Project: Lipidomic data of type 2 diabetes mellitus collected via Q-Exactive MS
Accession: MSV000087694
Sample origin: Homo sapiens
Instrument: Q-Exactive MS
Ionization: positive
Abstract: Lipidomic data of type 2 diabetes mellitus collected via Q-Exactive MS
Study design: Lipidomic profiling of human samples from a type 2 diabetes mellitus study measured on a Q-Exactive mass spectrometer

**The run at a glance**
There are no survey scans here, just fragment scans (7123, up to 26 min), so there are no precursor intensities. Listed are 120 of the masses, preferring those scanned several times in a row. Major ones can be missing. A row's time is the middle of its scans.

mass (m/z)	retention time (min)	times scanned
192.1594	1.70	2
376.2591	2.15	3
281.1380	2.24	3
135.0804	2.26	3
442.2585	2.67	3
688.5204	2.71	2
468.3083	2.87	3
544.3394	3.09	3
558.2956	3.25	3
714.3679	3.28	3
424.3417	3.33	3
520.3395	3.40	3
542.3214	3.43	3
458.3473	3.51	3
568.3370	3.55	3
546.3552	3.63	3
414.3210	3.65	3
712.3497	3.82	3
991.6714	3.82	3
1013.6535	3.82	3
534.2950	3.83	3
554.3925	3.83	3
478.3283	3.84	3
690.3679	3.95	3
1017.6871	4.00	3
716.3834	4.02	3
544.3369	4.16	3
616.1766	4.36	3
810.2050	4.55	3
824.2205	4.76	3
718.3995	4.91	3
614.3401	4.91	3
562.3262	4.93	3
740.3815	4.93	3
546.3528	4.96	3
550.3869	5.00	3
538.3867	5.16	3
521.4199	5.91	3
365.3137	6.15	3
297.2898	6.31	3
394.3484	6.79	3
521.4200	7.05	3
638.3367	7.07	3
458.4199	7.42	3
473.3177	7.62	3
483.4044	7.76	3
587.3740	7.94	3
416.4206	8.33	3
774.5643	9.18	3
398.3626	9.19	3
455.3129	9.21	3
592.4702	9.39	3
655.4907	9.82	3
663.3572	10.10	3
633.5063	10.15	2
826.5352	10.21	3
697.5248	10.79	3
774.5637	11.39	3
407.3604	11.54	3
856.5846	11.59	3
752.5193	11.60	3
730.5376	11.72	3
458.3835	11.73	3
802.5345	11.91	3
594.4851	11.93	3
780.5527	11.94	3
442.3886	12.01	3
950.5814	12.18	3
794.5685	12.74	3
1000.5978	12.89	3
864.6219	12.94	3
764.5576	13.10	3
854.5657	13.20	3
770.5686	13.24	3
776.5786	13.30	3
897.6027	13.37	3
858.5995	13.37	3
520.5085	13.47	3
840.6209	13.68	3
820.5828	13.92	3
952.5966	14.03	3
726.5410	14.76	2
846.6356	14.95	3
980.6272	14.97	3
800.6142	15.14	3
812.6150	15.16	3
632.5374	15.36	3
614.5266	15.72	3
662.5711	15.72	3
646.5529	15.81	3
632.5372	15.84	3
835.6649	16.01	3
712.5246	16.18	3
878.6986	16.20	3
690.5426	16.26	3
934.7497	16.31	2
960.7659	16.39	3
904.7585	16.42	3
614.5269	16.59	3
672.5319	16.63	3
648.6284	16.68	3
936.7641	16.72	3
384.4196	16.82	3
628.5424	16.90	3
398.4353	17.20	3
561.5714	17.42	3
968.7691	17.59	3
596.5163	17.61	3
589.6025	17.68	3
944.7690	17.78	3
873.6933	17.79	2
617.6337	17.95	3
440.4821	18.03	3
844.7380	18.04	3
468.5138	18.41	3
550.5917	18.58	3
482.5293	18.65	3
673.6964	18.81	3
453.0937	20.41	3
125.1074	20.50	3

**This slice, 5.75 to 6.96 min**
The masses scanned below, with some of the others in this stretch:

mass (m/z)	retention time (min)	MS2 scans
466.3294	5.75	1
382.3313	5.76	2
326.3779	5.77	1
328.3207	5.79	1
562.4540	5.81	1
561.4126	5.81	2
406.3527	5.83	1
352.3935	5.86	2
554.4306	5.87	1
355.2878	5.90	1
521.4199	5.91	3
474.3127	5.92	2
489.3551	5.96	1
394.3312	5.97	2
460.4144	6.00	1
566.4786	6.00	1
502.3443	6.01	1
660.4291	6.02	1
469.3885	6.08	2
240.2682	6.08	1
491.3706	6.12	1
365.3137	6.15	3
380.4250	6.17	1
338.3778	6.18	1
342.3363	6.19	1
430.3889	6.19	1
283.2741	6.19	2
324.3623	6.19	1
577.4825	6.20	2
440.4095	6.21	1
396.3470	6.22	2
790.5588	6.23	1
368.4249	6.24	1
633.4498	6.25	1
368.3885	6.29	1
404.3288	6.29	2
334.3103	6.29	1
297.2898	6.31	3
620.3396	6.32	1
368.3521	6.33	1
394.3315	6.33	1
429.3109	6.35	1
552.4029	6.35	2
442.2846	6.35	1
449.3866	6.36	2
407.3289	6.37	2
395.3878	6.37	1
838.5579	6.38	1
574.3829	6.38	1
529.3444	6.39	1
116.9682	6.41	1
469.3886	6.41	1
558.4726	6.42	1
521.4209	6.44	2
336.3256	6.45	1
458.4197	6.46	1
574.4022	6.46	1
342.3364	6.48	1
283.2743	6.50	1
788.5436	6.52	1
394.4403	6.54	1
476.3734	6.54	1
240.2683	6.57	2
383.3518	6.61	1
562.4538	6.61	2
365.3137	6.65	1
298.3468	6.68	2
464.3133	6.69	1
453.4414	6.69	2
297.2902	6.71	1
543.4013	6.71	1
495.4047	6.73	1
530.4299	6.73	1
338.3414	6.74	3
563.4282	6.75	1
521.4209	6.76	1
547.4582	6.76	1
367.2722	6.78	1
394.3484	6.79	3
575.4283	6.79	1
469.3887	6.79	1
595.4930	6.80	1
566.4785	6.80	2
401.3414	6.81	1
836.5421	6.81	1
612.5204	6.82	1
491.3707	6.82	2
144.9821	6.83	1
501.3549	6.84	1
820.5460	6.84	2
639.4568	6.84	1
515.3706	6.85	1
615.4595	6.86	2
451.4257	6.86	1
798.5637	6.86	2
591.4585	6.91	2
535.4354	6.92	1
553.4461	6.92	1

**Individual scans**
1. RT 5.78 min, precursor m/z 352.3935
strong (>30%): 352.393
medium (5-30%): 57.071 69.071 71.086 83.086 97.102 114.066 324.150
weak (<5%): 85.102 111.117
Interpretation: Tentative composition C24H50N+.
Assigned peaks:
- m/z 352.393 precursor
- m/z 111.117 C8H15+
- m/z 97.102 C7H13+
- m/z 85.102 C6H13+
- m/z 83.086 C6H11+
- m/z 71.086 C5H11+
- m/z 69.071 C5H9+
- m/z 57.071 C4H9+

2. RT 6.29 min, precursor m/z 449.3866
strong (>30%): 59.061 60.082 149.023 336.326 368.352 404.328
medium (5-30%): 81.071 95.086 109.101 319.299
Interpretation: Low-mass fragments fit 149.023 C8H5O3+, 109.101 C8H13+, 95.086 C7H11+, 81.071 C6H9+. Formula: undetermined. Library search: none.

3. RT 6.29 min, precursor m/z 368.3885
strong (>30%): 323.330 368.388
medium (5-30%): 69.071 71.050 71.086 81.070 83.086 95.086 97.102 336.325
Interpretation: Composition C24H50NO+; not identified further.
Assigned peaks:
- m/z 368.388 precursor
- m/z 97.102 C7H13+
- m/z 95.086 C7H11+
- m/z 83.086 C6H11+
- m/z 81.070 C6H9+
- m/z 71.086 C5H11+
- m/z 71.050 C4H7O+
- m/z 69.071 C5H9+

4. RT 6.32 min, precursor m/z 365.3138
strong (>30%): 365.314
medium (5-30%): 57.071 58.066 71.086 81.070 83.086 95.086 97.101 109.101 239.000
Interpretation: Low-mass fragments fit 109.101 C8H13+, 97.101 C7H13+, 95.086 C7H11+, 83.086 C6H11+, 81.070 C6H9+, 71.086 C5H11+. Formula: undetermined. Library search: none.

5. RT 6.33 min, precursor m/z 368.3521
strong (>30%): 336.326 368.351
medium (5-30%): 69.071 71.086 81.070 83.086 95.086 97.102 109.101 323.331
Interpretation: Low-mass fragments fit 109.101 C8H13+, 97.102 C7H13+, 95.086 C7H11+, 83.086 C6H11+, 81.070 C6H9+, 71.086 C5H11+, 69.071 C5H9+. Formula: undetermined. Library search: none.

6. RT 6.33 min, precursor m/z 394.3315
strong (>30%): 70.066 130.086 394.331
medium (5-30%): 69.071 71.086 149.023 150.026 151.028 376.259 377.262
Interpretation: C24H44NO3+; most likely C24H43NO3 as [M+H]+. No structure assigned.
Assigned peaks:
- m/z 394.331 precursor
- m/z 130.086 C6H12NO2+
- m/z 71.086 C5H11+
- m/z 70.066 C4H8N+
- m/z 69.071 C5H9+

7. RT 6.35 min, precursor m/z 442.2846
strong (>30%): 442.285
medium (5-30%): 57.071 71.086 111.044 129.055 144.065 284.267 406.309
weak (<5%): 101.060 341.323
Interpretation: Losses from the precursor: HCl to 406.309. Low-mass fragments fit 129.055 C6H9O3+, 111.044 C6H7O2+, 101.060 C5H9O2+. Formula: undetermined. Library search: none.

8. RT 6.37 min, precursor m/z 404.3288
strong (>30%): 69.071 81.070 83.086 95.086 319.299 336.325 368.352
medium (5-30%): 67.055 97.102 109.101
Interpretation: Tentative composition C23H47ClNO2+.
Assigned peaks:
- m/z 109.101 C8H13+
- m/z 97.102 C7H13+
- m/z 95.086 C7H11+
- m/z 83.086 C6H11+
- m/z 81.070 C6H9+
- m/z 69.071 C5H9+
- m/z 67.055 C5H7+

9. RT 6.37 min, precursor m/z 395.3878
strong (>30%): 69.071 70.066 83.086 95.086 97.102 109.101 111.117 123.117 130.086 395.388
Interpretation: Low-mass fragments fit 130.086 C6H12NO2+, 123.117 C9H15+, 111.117 C8H15+, 109.101 C8H13+, 97.102 C7H13+, 95.086 C7H11+, 83.086 C6H11+, 70.066 C4H8N+, 69.071 C5H9+. Formula: undetermined. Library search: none.

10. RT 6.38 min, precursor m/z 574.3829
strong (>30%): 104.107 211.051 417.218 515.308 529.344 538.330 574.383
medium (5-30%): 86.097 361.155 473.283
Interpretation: Probably LPC 20:0, C28H58NO7P, as [M+Na]+.

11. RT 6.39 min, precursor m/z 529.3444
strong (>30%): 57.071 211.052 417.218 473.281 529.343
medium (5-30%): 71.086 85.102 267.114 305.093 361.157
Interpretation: Low-mass fragments fit 85.102 C6H13+, 71.086 C5H11+. Formula: undetermined. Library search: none.

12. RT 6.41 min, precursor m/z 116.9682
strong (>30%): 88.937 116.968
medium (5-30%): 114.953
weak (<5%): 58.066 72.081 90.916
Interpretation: Reads as inorganic or metal-containing ion.

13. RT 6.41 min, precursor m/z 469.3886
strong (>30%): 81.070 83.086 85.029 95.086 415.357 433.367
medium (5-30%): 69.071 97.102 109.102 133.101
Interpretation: Low-mass fragments fit 133.101 C10H13+, 109.102 C8H13+, 97.102 C7H13+, 95.086 C7H11+, 85.029 C4H5O2+, 83.086 C6H11+, 81.070 C6H9+, 69.071 C5H9+. Formula: undetermined. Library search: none.

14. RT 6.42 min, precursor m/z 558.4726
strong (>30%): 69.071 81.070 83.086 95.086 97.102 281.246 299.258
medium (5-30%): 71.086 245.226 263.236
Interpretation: C32H64NO6+; most likely C32H60O6 as [M+NH4]+. No structure assigned.
Assigned peaks:
- m/z 299.258 C18H35O3+
- m/z 245.226 C18H29+
- m/z 97.102 C7H13+
- m/z 95.086 C7H11+
- m/z 83.086 C6H11+
- m/z 81.070 C6H9+
- m/z 71.086 C5H11+
- m/z 69.071 C5H9+

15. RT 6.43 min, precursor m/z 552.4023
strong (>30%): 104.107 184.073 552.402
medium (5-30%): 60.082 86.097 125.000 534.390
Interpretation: Comes out with scan 10, and together they fit one molecule, C28H58NO7P, as [M+Na]+ there and [M+H]+ here. Fragments are those of a lysophosphatidylcholine. Mass fits LPC 20:0, C28H58NO7P, as [M+H]+.
Assigned peaks:
- m/z 552.402 precursor
- m/z 184.073 C5H15NO4P+
- m/z 125.000 C2H6O4P+
- m/z 104.107 C5H14NO+
- m/z 86.097 C5H12N+
- m/z 60.082 C3H10N+

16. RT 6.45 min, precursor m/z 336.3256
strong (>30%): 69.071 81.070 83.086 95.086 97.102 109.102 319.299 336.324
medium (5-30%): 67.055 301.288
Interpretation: Losses from the precursor: NH3 to 319.299. Candidate ion formulas, none certain: C22H42NO+ 0.91. The first would be C22H41NO as [M+H]+. If C22H42NO+: fragment formulas: 109.102 C8H13+, 97.102 C7H13+, 95.086 C7H11+, 83.086 C6H11+, 81.070 C6H9+, 69.071 C5H9+, 67.055 C5H7+. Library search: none.

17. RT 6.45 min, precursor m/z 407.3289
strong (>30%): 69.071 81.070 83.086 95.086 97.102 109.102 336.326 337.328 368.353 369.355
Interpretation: Low-mass fragments fit 109.102 C8H13+, 97.102 C7H13+, 95.086 C7H11+, 83.086 C6H11+, 81.070 C6H9+. Formula: undetermined. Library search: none.

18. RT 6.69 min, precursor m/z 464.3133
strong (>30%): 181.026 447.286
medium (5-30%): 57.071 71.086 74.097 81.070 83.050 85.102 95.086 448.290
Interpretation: Low-mass fragments fit 95.086 C7H11+, 85.102 C6H13+, 83.050 C5H7O+, 81.070 C6H9+, 74.097 C4H12N+. Formula: undetermined. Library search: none.

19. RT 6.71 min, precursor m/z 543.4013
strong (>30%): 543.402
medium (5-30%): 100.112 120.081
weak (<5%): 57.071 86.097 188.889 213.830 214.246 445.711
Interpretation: Tentatively C=C(CC)N(N=CCC(=O)NC1=CC=C(C(=O)NCCN(C)CCCN(C)CC)C(C)=CC1)C1CCOCC1 (C30H50N6O3, [M+H]+).
Ranked candidates for C30H50N6O3 [M+H]+:
- C=C(CC)N(N=CCC(=O)NC1=CC=C(C(=O)NCCN(C)CCCN(C)CC)C(C)=CC1)C1CCOCC1: 58%
- none of these: 42%
Assigned peaks:
- m/z 543.402 precursor
- m/z 120.081 C8H10N+
- m/z 100.112 C6H14N+
- m/z 86.097 C5H12N+
- m/z 57.071 C4H9+

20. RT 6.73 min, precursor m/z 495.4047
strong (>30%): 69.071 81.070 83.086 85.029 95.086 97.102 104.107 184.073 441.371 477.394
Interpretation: Low-mass fragments fit 104.107 C5H14NO+, 97.102 C7H13+, 95.086 C7H11+, 85.029 C4H5O2+, 83.086 C6H11+, 81.070 C6H9+. Formula: undetermined. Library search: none.

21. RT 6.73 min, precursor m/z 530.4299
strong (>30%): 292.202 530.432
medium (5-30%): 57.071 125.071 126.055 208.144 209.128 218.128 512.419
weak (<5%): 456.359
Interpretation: Low-mass fragments fit 126.055 C6H8NO2+, 125.071 C6H9N2O+, 57.071 C4H9+. Formula: undetermined. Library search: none.

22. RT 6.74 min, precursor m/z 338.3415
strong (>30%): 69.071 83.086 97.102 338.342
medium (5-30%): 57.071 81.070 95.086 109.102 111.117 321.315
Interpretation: C22H44NO+; most likely C22H43NO as [M+H]+. No structure assigned. Class: Fatty Acyls.
Assigned peaks:
- m/z 338.342 precursor
- m/z 321.315 C22H41O+ (loss of NH3)
- m/z 111.117 C8H15+
- m/z 109.102 C8H13+
- m/z 97.102 C7H13+
- m/z 95.086 C7H11+
- m/z 83.086 C6H11+
- m/z 81.070 C6H9+
- m/z 69.071 C5H9+
- m/z 57.071 C4H9+

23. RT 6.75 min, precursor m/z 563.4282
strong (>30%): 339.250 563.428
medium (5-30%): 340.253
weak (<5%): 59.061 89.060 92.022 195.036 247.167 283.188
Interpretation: Tentative composition C32H60NaO6+.

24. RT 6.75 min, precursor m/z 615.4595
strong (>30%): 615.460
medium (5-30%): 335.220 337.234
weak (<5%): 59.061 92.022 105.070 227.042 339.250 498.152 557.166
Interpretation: Tentative composition C36H64NaO6+.

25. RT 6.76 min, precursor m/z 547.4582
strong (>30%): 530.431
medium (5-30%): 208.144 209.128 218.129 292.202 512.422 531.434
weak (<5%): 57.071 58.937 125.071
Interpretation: C32H59N4O3+; most likely C32H55N3O3 as [M+NH4]+. No structure assigned.
Ranked candidates for C32H55N3O3 [M+NH4]+:
- CCCCCCCCCCCCCCCC(=O)Nc1cc(NC(=O)C(C)(C)C)cc(NC(=O)C(C)(C)C)c1 (in silico): 18%
- none of these: 82%
Assigned peaks:
- m/z 530.431 C32H56N3O3+ (loss of NH3)
- m/z 512.422 C32H54N3O2+ (loss of H2O + NH3)
- m/z 218.129 C12H16N3O+
- m/z 209.128 C11H17N2O2+
- m/z 208.144 C11H18N3O+
- m/z 57.071 C4H9+

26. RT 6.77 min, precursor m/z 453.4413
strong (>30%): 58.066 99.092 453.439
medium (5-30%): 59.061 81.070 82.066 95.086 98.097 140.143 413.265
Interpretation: Low-mass fragments fit 140.143 C9H18N+, 99.092 C5H11N2+, 98.097 C6H12N+, 95.086 C7H11+, 82.066 C5H8N+, 81.070 C6H9+, 59.061 C2H7N2+. Formula: undetermined. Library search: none.

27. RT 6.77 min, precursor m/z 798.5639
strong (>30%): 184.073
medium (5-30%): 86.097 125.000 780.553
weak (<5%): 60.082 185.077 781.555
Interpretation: [M+H]+ of PC 36:4;O, C44H80NO9P.
Assigned peaks:
- m/z 184.073 C5H15NO4P+
- m/z 125.000 C2H6O4P+
- m/z 86.097 C5H12N+

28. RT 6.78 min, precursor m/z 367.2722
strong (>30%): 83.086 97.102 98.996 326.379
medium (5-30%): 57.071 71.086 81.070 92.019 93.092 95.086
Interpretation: Low-mass fragments fit 97.102 C7H13+, 95.086 C7H11+, 83.086 C6H11+, 81.070 C6H9+, 71.086 C5H11+. Formula: undetermined. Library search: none.

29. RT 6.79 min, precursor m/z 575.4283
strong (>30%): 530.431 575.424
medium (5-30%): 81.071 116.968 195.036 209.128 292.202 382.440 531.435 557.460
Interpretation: Low-mass fragments fit 81.071 C6H9+. Formula: undetermined. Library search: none.

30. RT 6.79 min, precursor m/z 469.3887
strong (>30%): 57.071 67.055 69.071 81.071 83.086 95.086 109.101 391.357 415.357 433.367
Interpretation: C28H53O5+; most likely C28H52O5 as [M+H]+. No structure assigned.
Assigned peaks:
- m/z 391.357 C26H47O2+ (loss of C2H6O3)
- m/z 109.101 C8H13+
- m/z 95.086 C7H11+
- m/z 83.086 C6H11+
- m/z 81.071 C6H9+
- m/z 69.071 C5H9+
- m/z 67.055 C5H7+
- m/z 57.071 C4H9+

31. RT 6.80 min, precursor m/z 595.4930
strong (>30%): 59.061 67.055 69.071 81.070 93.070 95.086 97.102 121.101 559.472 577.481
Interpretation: Tentative composition C36H67O6+.
Assigned peaks:
- m/z 559.472 C36H63O4+ (loss of 2 H2O)
- m/z 121.101 C9H13+
- m/z 97.102 C7H13+
- m/z 95.086 C7H11+
- m/z 93.070 C7H9+
- m/z 81.070 C6H9+
- m/z 69.071 C5H9+
- m/z 67.055 C5H7+

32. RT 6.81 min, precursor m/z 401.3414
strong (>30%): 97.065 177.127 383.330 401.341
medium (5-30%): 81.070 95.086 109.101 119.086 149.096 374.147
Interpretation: C27H45O2+; most likely C27H44O2 as [M+H]+. No structure assigned.
Ranked candidates for C27H44O2 [M+H]+:
- 7-alpha-hydroxy-4-cholesten-3-one, CC(C)CCCC(C)C1CCC2C3C(O)CC4=CC(=O)CCC4(C)C3CCC12C: 24%
- CC(C)CCCC(C)C1CCC2C3CCC4=CC(=O)CC(O)C4(C)C3CCC12C: 5%
- cholesta-5,7-dien-3beta,4beta-diol, CC(C)CCCC(C)C1CCC2C3=CC=C4C(O)C(O)CCC4(C)C3CCC21C: 5%
- CC(C)CCCC(C)C1CCC2C3CCC4(O)C=CC(=O)CC4(C)C3CCC12C: 4%
- none of these: 62%
Assigned peaks:
- m/z 401.341 precursor
- m/z 177.127 C12H17O+
- m/z 149.096 C10H13O+
- m/z 119.086 C9H11+
- m/z 109.101 C8H13+
- m/z 97.065 C6H9O+
- m/z 95.086 C7H11+
- m/z 81.070 C6H9+

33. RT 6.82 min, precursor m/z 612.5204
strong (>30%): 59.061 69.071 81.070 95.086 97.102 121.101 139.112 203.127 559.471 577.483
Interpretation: Tentative composition C36H70NO6+.
Assigned peaks:
- m/z 577.483 C36H65O5+ (loss of H2O + NH3)
- m/z 203.127 C10H19O4+
- m/z 139.112 C9H15O+
- m/z 121.101 C9H13+
- m/z 97.102 C7H13+
- m/z 95.086 C7H11+
- m/z 81.070 C6H9+
- m/z 69.071 C5H9+

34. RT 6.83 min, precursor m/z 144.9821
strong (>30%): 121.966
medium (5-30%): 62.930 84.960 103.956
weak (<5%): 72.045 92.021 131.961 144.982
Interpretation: Reads as inorganic or metal-containing ion.

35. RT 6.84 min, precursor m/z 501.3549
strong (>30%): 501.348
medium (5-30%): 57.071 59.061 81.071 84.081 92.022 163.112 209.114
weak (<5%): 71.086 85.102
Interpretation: Low-mass fragments fit 163.112 C11H15O+, 85.102 C6H13+, 84.081 C5H10N+, 81.071 C6H9+, 71.086 C5H11+. Formula: undetermined. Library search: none.

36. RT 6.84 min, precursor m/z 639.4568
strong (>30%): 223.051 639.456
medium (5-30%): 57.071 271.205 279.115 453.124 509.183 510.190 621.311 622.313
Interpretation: Formula: undetermined. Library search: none.

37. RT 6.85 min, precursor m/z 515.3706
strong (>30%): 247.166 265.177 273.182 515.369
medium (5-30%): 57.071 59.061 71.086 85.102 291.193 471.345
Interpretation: C30H52NaO5+; most likely C30H52O5 as [M+Na]+. No structure assigned.

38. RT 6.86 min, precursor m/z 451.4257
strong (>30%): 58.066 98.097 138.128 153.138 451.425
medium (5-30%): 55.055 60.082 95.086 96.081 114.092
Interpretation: Low-mass fragments fit 138.128 C9H16N+, 114.092 C6H12NO+, 98.097 C6H12N+, 96.081 C6H10N+, 95.086 C7H11+. Formula: undetermined. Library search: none.

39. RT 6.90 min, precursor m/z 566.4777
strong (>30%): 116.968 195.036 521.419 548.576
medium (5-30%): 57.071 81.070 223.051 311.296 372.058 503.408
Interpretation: C34H64NO5+; most likely C34H60O5 as [M+NH4]+. No structure assigned. Some main peaks are unassigned, so the spectrum may be mixed.

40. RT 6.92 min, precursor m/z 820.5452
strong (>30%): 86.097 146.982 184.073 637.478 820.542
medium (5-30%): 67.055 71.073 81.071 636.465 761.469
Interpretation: Elutes with scan 27, and the two masses fit one molecule, C44H80NO9P, as [M+H]+ there and [M+Na]+ here. Without that clue: Low-mass fragments fit 86.097 C5H12N+, 81.071 C6H9+, 67.055 C5H7+. Formula: undetermined. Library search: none. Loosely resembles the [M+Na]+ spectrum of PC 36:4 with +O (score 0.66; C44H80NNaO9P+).

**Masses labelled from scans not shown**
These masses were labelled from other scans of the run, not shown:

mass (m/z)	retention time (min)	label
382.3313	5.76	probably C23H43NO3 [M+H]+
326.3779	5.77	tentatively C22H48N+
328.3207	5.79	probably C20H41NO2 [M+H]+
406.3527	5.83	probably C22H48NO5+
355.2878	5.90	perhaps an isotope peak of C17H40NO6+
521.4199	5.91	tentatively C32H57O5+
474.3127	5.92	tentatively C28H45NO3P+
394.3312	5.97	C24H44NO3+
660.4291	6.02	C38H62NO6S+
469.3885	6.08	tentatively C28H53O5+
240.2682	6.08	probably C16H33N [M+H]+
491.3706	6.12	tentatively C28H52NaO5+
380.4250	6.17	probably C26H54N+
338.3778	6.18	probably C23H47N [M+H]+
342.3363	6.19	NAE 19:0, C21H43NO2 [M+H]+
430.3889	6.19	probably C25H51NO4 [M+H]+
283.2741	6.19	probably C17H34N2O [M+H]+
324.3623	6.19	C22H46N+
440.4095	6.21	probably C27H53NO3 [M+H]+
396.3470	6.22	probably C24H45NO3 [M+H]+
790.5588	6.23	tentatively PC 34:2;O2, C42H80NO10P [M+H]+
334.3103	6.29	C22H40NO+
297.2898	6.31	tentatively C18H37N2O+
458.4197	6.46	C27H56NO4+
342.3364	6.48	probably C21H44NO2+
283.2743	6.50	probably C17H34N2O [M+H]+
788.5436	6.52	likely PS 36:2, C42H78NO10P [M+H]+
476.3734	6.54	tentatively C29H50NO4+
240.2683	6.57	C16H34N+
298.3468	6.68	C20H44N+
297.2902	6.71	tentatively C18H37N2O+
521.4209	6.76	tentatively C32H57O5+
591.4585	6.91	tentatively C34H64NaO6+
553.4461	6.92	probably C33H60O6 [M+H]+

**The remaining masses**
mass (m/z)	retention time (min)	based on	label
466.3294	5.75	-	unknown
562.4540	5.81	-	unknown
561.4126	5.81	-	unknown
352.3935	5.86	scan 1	tentatively C24H50N+
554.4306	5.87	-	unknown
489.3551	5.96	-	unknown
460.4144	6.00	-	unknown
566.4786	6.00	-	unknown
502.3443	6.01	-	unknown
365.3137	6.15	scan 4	unknown
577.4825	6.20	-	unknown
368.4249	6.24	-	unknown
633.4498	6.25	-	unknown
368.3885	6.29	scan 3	C24H50NO+
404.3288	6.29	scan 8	tentatively C23H47ClNO2+
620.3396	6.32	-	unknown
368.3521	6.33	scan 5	unknown
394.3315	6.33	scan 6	probably C24H43NO3 [M+H]+
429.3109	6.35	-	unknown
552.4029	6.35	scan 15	LPC 20:0, C28H58NO7P [M+H]+
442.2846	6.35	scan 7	unknown
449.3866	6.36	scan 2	unknown
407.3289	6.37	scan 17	unknown
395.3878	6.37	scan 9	unknown
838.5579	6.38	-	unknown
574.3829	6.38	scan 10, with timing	probably [M+Na]+ of the molecule that gives 552.4029 (LPC 20:0)
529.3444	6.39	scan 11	unknown
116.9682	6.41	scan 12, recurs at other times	probably an inorganic or metal-containing ion (perhaps background, or a peak's tail)
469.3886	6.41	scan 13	unknown
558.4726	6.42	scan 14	probably C32H60O6 [M+NH4]+
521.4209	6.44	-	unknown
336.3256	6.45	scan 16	unknown
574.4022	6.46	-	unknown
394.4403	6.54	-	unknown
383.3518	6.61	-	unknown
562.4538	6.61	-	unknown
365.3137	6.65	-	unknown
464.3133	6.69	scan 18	unknown
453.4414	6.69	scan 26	unknown
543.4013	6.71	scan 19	tentatively C=C(CC)N(N=CCC(=O)NC1=CC=C(C(=O)NCCN(C)CCCN(C)CC)C(C)=CC1)C1CCOCC1, C30H50N6O3 [M+H]+
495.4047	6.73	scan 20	unknown
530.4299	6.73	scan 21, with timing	probably [M+H]+ of the molecule that gives 547.4582 (C32H55N3O3)
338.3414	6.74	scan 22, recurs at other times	probably C22H43NO [M+H]+ (perhaps background, or a peak's tail)
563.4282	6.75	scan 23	tentatively C32H60NaO6+
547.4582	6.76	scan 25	probably C32H55N3O3 [M+NH4]+
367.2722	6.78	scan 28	unknown
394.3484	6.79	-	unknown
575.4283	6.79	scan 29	unknown
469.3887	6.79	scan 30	probably C28H52O5 [M+H]+
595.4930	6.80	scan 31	tentatively C36H67O6+
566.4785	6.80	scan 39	probably C34H60O5 [M+NH4]+ (the spectrum may be mixed)
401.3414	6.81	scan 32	probably C27H44O2 [M+H]+
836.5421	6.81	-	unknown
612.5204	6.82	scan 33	tentatively C36H70NO6+
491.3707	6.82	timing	probably [M+Na]+ of the molecule that gives 469.3887 (C28H52O5)
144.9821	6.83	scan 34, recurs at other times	probably an inorganic or metal-containing ion (perhaps background, or a peak's tail)
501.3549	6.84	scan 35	unknown
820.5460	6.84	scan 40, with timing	probably [M+Na]+ of the molecule that gives 798.5637 (PC 36:4;O)
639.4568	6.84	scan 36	unknown
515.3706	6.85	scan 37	probably C30H52O5 [M+Na]+
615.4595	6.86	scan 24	tentatively C36H64NaO6+
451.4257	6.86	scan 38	unknown
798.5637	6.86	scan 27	PC 36:4;O, C44H80NO9P [M+H]+
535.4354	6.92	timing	probably [M+H-H2O]+ of the molecule that gives 553.4461 (C33H60O6)

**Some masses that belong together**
- At 6.35 min, 2 masses probably come from one molecule, LPC 20:0 (C28H58NO7P): 552.4029 [M+H]+ and 574.3829 [M+Na]+.
- At 6.76 min, 2 masses probably come from one molecule, C32H55N3O3: 547.4582 [M+NH4]+ and 530.4299 [M+H]+.
- At 6.79 min, 2 masses probably come from one molecule, C28H52O5: 469.3887 [M+H]+ and 491.3707 [M+Na]+.
- At 6.86 min, 2 masses probably come from one molecule, PC 36:4;O (C44H80NO9P): 798.5637 [M+H]+ and 820.5460 [M+Na]+.
- At 6.92 min, 2 masses probably come from one molecule, C33H60O6: 553.4461 [M+H]+ and 535.4354 [M+H-H2O]+.